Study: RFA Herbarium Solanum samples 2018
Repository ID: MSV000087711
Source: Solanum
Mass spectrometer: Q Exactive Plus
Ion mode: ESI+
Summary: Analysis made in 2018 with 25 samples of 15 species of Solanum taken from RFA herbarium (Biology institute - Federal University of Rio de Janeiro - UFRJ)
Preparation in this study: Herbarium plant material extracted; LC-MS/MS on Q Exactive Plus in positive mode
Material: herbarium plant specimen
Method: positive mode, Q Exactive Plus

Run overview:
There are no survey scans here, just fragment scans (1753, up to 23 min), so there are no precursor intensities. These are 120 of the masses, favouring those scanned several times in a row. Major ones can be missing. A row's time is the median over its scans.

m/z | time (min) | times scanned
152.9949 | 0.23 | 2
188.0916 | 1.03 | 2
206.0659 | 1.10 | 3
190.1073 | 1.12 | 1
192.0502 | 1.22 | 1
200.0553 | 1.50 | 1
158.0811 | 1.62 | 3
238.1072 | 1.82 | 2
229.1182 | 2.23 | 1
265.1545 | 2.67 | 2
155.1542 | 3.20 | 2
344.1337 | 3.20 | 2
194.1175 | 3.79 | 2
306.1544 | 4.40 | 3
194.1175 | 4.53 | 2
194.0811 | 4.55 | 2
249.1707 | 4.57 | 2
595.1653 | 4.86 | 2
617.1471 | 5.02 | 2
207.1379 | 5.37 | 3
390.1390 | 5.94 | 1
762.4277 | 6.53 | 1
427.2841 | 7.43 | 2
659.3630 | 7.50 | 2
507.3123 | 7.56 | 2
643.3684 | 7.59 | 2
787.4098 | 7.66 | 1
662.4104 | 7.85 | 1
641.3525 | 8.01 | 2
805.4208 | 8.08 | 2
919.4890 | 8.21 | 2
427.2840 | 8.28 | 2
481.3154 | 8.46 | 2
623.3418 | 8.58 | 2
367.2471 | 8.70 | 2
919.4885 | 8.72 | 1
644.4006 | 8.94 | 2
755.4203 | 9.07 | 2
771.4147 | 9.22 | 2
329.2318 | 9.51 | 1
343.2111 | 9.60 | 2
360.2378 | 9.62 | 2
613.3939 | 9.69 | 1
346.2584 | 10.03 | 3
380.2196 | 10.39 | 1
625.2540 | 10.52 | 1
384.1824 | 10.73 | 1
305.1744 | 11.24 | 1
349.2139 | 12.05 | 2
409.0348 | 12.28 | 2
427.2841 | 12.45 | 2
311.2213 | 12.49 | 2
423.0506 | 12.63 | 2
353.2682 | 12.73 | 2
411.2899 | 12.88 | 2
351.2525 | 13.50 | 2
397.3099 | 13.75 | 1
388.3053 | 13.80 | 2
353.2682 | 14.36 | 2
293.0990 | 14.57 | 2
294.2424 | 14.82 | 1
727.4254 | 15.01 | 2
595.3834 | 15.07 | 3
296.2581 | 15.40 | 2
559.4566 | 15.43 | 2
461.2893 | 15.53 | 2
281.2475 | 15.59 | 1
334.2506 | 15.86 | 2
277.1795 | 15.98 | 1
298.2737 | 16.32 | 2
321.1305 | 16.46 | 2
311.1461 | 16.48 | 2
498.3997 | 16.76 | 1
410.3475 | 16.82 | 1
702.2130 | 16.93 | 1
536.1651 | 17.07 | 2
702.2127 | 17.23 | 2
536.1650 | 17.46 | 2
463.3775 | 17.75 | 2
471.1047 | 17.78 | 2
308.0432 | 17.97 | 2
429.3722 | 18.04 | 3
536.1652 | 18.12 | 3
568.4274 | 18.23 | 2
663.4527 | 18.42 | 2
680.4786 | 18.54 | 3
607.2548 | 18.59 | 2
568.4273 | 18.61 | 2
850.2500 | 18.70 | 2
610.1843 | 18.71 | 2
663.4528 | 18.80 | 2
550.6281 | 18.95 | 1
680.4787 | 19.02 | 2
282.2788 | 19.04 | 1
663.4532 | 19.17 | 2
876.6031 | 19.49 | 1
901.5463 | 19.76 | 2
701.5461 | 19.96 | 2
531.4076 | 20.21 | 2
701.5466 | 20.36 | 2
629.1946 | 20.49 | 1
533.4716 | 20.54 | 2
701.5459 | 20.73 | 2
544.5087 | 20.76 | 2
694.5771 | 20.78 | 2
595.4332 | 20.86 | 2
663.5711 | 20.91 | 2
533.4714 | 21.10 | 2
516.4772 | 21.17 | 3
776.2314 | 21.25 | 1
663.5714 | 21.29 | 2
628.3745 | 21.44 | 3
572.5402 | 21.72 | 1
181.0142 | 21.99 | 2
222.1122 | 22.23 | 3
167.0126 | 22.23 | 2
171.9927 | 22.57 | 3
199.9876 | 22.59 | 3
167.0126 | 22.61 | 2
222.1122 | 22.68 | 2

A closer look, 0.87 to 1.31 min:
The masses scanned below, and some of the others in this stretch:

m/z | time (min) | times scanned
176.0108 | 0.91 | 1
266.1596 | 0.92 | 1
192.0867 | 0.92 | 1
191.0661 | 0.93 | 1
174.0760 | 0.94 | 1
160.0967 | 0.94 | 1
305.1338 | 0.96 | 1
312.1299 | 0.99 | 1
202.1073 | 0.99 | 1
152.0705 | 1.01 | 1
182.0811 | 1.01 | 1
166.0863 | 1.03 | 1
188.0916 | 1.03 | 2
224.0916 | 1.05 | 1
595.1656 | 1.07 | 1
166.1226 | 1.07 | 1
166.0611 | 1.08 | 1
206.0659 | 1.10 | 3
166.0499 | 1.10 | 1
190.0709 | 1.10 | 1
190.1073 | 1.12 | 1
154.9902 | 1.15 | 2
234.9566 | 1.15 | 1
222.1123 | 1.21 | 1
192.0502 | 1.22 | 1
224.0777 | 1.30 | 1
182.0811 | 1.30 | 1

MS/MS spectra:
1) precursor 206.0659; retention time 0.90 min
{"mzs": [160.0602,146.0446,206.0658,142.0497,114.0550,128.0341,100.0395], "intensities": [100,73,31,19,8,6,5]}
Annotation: Ion C7H12NO6+, likely [M+H]+ of C7H11NO6; structure open.
Peak formulas, by exact mass:
100.0395 C4H6NO2+ (C3H6O4 lost)
114.0550 C5H8NO2+ (C2H4O4 lost)
128.0341 C5H6NO3+ (C2H6O3 lost)
142.0497 C6H8NO3+ (CH2O2 + H2O lost)
146.0446 C5H8NO4+ (C2H4O2 lost)
160.0602 C6H10NO4+ (CH2O2 lost)
206.0658 precursor

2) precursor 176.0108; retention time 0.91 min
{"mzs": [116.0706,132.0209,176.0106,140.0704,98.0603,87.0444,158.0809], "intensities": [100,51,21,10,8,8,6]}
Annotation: Precursor loses CO2 to 132.0209. Low-mass fragments fit 87.0444 C4H7O2+.

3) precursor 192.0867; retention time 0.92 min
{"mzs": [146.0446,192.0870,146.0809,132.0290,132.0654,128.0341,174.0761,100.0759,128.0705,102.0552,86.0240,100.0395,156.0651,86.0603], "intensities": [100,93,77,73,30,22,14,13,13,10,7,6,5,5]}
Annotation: Ion C7H14NO5+, likely [M+H]+ of C7H13NO5; structure open. Likely class: Carboxylic acids and derivatives.
Peak formulas, by exact mass:
86.0240 C3H4NO2+ (C4H10O3 lost)
86.0603 C4H8NO+ (C3H6O4 lost)
100.0395 C4H6NO2+ (C3H8O3 lost)
100.0759 C5H10NO+ (C2H4O4 lost)
102.0552 C4H8NO2+ (C3H6O3 lost)
128.0341 C5H6NO3+
128.0705 C6H10NO2+ (CH2O2 + H2O lost)
132.0290 C4H6NO4+ (C3H8O lost)
132.0654 C5H10NO3+ (C2H4O2 lost)
146.0446 C5H8NO4+ (C2H6O lost)
146.0809 C6H12NO3+ (CH2O2 lost)
156.0651 C7H10NO3+ (2 H2O lost)
174.0761 C7H12NO4+ (H2O lost)
192.0870 precursor
Structure candidates for C7H13NO5 [M+H]+, most likely first:
2-(3-hydroxypropylamino)butanedioic acid, O=C(O)CC(NCCCO)C(=O)O (0.17)
2-(carboxymethylamino)-4-hydroxypentanoic acid, CC(O)CC(NCC(=O)O)C(=O)O (0.05)
not listed (0.78)

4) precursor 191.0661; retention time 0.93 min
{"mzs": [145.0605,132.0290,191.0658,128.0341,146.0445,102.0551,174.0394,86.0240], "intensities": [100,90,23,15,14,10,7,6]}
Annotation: Ion C6H11N2O5+, likely [M+H]+ of C6H10N2O5; structure open.
Peak formulas, by exact mass:
86.0240 C3H4NO2+ (C3H7NO3 lost)
102.0551 C4H8NO2+ (C2H3NO3 lost)
128.0341 C5H6NO3+ (CH5NO2 lost)
132.0290 C4H6NO4+ (C2H5NO lost)
145.0605 C5H9N2O3+ (CH2O2 lost)
146.0445 C5H8NO4+ (CH3NO lost)
174.0394 C6H8NO5+ (NH3 lost)
191.0658 precursor
Structure candidates for C6H10N2O5 [M+H]+, most likely first:
4-amino-2-(carboxymethylamino)-4-oxobutanoic acid, NC(=O)CC(NCC(=O)O)C(=O)O (in silico) (0.19)
not listed (0.81)

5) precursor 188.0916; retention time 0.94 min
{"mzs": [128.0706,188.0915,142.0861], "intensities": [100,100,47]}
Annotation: Ion C8H14NO4+, likely [M+H]+ of C8H13NO4; structure open.
Peak formulas, by exact mass:
128.0706 C6H10NO2+ (C2H4O2 lost)
142.0861 C7H12NO2+ (CH2O2 lost)
188.0915 precursor
Structure candidates for C8H13NO4 [M+H]+, most likely first:
1-(2-carboxyethyl)pyrrolidine-2-carboxylic acid, O=C(O)CCN1CCCC1C(=O)O (0.50)
not listed (0.50)

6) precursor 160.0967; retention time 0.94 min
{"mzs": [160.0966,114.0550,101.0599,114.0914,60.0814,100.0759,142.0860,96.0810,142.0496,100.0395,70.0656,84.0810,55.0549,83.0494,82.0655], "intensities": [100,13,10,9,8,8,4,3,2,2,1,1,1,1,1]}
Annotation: Ion C7H14NO3+, likely [M+H]+ of C7H13NO3; structure open.
Peak formulas, by exact mass:
55.0549 C4H7+ (C3H7NO3 lost)
60.0814 C3H10N+ (C4H4O3 lost)
70.0656 C4H8N+ (C3H6O3 lost)
82.0655 C5H8N+ (C2H6O3 lost)
83.0494 C5H7O+ (C2H7NO2 lost)
84.0810 C5H10N+ (C2H4O3 lost)
96.0810 C6H10N+ (CH2O2 + H2O lost)
100.0395 C4H6NO2+ (C3H8O lost)
100.0759 C5H10NO+ (C2H4O2 lost)
101.0599 C5H9O2+ (C2H5NO lost)
114.0550 C5H8NO2+ (C2H6O lost)
114.0914 C6H12NO+ (CH2O2 lost)
142.0860 C7H12NO2+ (H2O lost)
160.0966 precursor

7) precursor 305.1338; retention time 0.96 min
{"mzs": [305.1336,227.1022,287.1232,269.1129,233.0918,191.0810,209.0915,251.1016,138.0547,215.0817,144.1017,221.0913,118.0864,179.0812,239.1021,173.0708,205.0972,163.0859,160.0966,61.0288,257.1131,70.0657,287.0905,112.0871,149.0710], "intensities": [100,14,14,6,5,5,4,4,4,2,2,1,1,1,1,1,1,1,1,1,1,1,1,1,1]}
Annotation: Likely Deoxyfructosazine, OCC(O)C(O)Cc1cnc(C(O)C(O)C(O)CO)cn1 or a close isomer (C12H20N2O7, [M+H]+).
Peak formulas, by exact mass:
61.0288 C2H5O2+
70.0657 C4H8N+
118.0864 C5H12NO2+ (C7H9NO5 lost)
138.0547 C7H8NO2+ (C5H13NO5 lost)
144.1017 C7H14NO2+ (C5H7NO5 lost)
149.0710 C8H9N2O+
160.0966 C7H14NO3+ (C5H7NO4 lost)
163.0859 C9H11N2O+
173.0708 C10H9N2O+
179.0812 C9H11N2O2+
191.0810 C10H11N2O2+
205.0972 C11H13N2O2+
209.0915 C10H13N2O3+
215.0817 C12H11N2O2+
221.0913 C11H13N2O3+
227.1022 C10H15N2O4+ (C2H6O3 lost)
233.0918 C12H13N2O3+
239.1021 C11H15N2O4+
251.1016 C12H15N2O4+ (3 H2O lost)
257.1131 C11H17N2O5+ (CH4O2 lost)
269.1129 C12H17N2O5+ (2 H2O lost)
287.1232 C12H19N2O6+ (H2O lost)
305.1336 precursor
Structure candidates for C12H20N2O7 [M+H]+, most likely first:
Deoxyfructosazine, OCC(O)C(O)Cc1cnc(C(O)C(O)C(O)CO)cn1 (0.11)
OCC(O)C(O)Cc1cncc(C(O)C(O)C(O)CO)n1 (0.11)
not listed (0.78)

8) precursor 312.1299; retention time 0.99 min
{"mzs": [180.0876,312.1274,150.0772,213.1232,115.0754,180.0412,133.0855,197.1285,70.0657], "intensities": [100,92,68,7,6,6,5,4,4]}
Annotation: Precursor loses C5H8O4 to 180.0876, C6H10O5 to 150.0772. Formula candidates: C12H18N5O5+ 0.81. Top candidate: [M+H]+ of C12H17N5O5. Under C12H18N5O5+: peaks explained: 213.1232 C10H17N2O3+, 197.1285 C10H17N2O2+, 180.0876 C7H10N5O+, 150.0772 C6H8N5+, 133.0855 C6H13O3+, 115.0754 C6H11O2+, 70.0657 C4H8N+.

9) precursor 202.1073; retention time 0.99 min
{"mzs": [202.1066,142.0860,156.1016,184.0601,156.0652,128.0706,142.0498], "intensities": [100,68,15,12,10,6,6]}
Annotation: Composition C9H16NO4+; not identified further.
Peak formulas, by exact mass:
128.0706 C6H10NO2+ (C3H6O2 lost)
142.0498 C6H8NO3+ (C3H8O lost)
142.0860 C7H12NO2+ (C2H4O2 lost)
156.0652 C7H10NO3+ (C2H6O lost)
156.1016 C8H14NO2+ (CH2O2 lost)
202.1066 precursor

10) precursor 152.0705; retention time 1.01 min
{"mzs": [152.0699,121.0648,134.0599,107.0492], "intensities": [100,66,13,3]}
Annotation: Composition C8H10NO2+; not identified further.

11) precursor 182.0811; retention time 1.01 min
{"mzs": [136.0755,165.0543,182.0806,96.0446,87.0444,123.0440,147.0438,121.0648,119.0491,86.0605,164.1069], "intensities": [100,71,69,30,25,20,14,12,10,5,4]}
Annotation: [M+H]+ of C9H11NO3. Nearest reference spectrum Tyrosine, C(=O)(O)C(N)Cc1ccc(O)cc1; the fit is partial, so an isomer is as likely.
Peak formulas, by exact mass:
119.0491 C8H7O+ (CH5NO2 lost)
123.0440 C7H7O2+ (C2H5NO lost)
136.0755 C8H10NO+ (CH2O2 lost)
147.0438 C9H7O2+ (H2O + NH3 lost)
165.0543 C9H9O3+ (NH3 lost)
182.0806 precursor

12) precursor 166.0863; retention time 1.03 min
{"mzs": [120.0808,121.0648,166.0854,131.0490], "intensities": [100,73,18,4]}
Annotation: Tentatively Phenylalanine, NC(Cc1ccccc1)C(=O)O or a related isomer (C9H11NO2, [M+H]+).
Peak formulas, by exact mass:
120.0808 C8H10N+ (CH2O2 lost)
121.0648 C8H9O+ (CH3NO lost)
131.0490 C9H7O+ (H2O + NH3 lost)
166.0854 precursor
Structure candidates for C9H11NO2 [M+H]+, most likely first:
Phenylalanine, NC(Cc1ccccc1)C(=O)O (0.44)
not listed (0.56)

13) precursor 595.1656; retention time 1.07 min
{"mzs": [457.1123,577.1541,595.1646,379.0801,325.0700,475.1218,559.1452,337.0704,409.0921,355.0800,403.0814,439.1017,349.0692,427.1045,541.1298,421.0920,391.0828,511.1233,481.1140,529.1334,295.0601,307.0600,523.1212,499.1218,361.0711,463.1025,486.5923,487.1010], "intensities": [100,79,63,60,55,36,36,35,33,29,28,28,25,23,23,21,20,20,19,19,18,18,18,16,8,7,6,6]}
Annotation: Vicenin 2, C27H30O15, [M+H]+, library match (level 2). SMILES O=c1cc(-c2ccc(O)cc2)oc2c(C3OC(CO)C(O)C(O)C3O)c(O)c(C3OC(CO)C(O)C(O)C3O)c(O)c12 Could also be 5,7-dihydroxy-3-(4-hydroxyphenyl)-6,8-bis[3,4,5-trihydroxy-6-(hydroxymethyl)oxan-2-yl]chromen-4-one (O=c1c(-c2ccc(O)cc2)coc2c(C3OC(CO)C(O)C(O)C3O)c(O)c(C3OC(CO)C(O)C(O)C3O)c(O)c12).
Peak formulas, by exact mass:
295.0601 C17H11O5+
307.0600 C18H11O5+
325.0700 C18H13O6+
337.0704 C19H13O6+
355.0800 C19H15O7+
457.1123 C23H21O10+ (C4H10O5 lost)
463.1025 C25H19O9+
475.1218 C23H23O11+ (C4H8O4 lost)
481.1140 C25H21O10+
499.1218 C25H23O11+
511.1233 C26H23O11+
529.1334 C26H25O12+
559.1452 C27H27O13+ (2 H2O lost)
577.1541 C27H29O14+ (H2O lost)
595.1646 precursor

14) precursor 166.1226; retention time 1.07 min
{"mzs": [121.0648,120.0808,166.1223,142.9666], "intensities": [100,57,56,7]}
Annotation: Composition C10H16NO+; not identified further.
Peak formulas, by exact mass:
120.0808 C8H10N+ (C2H6O lost)
121.0648 C8H9O+ (C2H7N lost)
166.1223 precursor

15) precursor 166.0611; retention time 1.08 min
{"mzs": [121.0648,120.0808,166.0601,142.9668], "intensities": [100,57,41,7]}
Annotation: Low-mass fragments fit 121.0648 C8H9O+.

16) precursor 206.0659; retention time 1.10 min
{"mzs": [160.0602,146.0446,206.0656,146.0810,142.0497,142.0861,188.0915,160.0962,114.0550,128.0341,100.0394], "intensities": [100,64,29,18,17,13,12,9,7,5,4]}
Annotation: Ion C7H12NO6+, likely [M+H]+ of C7H11NO6; structure open.
Peak formulas, by exact mass:
100.0394 C4H6NO2+ (C3H6O4 lost)
114.0550 C5H8NO2+ (C2H4O4 lost)
128.0341 C5H6NO3+ (C2H6O3 lost)
142.0497 C6H8NO3+ (CH2O2 + H2O lost)
146.0446 C5H8NO4+ (C2H4O2 lost)
160.0602 C6H10NO4+ (CH2O2 lost)
206.0656 precursor

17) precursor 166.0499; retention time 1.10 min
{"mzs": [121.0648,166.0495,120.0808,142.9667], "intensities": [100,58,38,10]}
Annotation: Tentative composition C8H8NO3+.

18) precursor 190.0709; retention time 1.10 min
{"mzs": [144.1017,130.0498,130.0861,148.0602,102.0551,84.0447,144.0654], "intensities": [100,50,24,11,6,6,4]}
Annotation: [M+H]+ of C7H11NO5; best candidate, uncertain: N-acetyl-dl-glutamic acid, CC(=O)NC(CCC(=O)O)C(=O)O.

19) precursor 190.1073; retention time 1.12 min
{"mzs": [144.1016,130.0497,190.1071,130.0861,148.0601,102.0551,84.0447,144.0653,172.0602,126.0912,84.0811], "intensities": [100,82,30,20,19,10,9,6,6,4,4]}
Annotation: Composition C8H16NO4+; not identified further.
Peak formulas, by exact mass:
84.0447 C4H6NO+ (C4H10O3 lost)
84.0811 C5H10N+ (C3H6O4 lost)
102.0551 C4H8NO2+ (C4H8O2 lost)
126.0912 C7H12NO+ (CH2O2 + H2O lost)
130.0497 C5H8NO3+ (C3H8O lost)
130.0861 C6H12NO2+ (C2H4O2 lost)
144.0653 C6H10NO3+ (C2H6O lost)
144.1016 C7H14NO2+ (CH2O2 lost)
148.0601 C5H10NO4+ (C3H6 lost)
190.1071 precursor

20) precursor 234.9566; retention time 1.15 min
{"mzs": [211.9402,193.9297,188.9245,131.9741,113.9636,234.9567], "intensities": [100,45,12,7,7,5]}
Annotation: Reads as inorganic or metal-containing ion.

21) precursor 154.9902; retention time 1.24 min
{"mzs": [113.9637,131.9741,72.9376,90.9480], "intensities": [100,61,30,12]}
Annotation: Reads as inorganic or metal-containing ion.

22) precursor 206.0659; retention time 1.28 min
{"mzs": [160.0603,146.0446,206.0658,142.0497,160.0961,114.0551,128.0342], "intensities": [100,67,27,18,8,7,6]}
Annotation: Ion C7H12NO6+, likely [M+H]+ of C7H11NO6; structure open. Likely class: Carboxylic acids and derivatives.
Peak formulas, by exact mass:
114.0551 C5H8NO2+ (C2H4O4 lost)
128.0342 C5H6NO3+ (C2H6O3 lost)
142.0497 C6H8NO3+ (CH2O2 + H2O lost)
146.0446 C5H8NO4+ (C2H4O2 lost)
160.0603 C6H10NO4+ (CH2O2 lost)
206.0658 precursor

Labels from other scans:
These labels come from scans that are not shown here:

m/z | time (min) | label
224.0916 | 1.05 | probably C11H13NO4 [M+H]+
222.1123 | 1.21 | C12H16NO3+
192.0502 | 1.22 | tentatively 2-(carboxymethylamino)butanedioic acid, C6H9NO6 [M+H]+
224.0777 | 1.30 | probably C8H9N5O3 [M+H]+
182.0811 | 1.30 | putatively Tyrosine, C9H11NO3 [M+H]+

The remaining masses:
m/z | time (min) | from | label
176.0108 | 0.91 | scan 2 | unknown
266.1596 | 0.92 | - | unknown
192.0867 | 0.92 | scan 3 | probably C7H13NO5 [M+H]+
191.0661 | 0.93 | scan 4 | probably C6H10N2O5 [M+H]+
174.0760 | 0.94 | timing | probably [M+H-H2O]+ of the molecule that gives 192.0867 (C7H13NO5)
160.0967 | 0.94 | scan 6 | probably C7H13NO3 [M+H]+
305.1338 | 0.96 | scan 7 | likely Deoxyfructosazine or an isomer, C12H20N2O7 [M+H]+
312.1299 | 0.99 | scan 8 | unknown
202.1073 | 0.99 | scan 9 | C9H16NO4+
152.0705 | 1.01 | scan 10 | probably C8H10NO2+
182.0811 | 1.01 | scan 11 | tentatively Tyrosine or an isomer, C9H11NO3 [M+H]+
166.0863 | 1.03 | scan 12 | tentatively Phenylalanine or an isomer, C9H11NO2 [M+H]+
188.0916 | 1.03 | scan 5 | probably C8H13NO4 [M+H]+
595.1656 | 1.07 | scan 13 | putatively Vicenin 2 or an isomer, C27H30O15 [M+H]+
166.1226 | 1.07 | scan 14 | C10H16NO+
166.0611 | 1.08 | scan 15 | unknown
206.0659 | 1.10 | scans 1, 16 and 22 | probably C7H11NO6 [M+H]+
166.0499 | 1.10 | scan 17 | tentatively C8H8NO3+
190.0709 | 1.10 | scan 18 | tentatively N-acetyl-dl-glutamic acid, C7H11NO5 [M+H]+
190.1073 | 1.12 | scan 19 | C8H16NO4+
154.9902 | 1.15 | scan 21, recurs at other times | probably an inorganic or metal-containing ion (perhaps background, or a peak's tail)
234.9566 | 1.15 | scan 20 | probably an inorganic or metal-containing ion

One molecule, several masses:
- At 0.92 min, 2 masses probably come from one molecule, C7H13NO5: 192.0867 [M+H]+ and 174.0760 [M+H-H2O]+.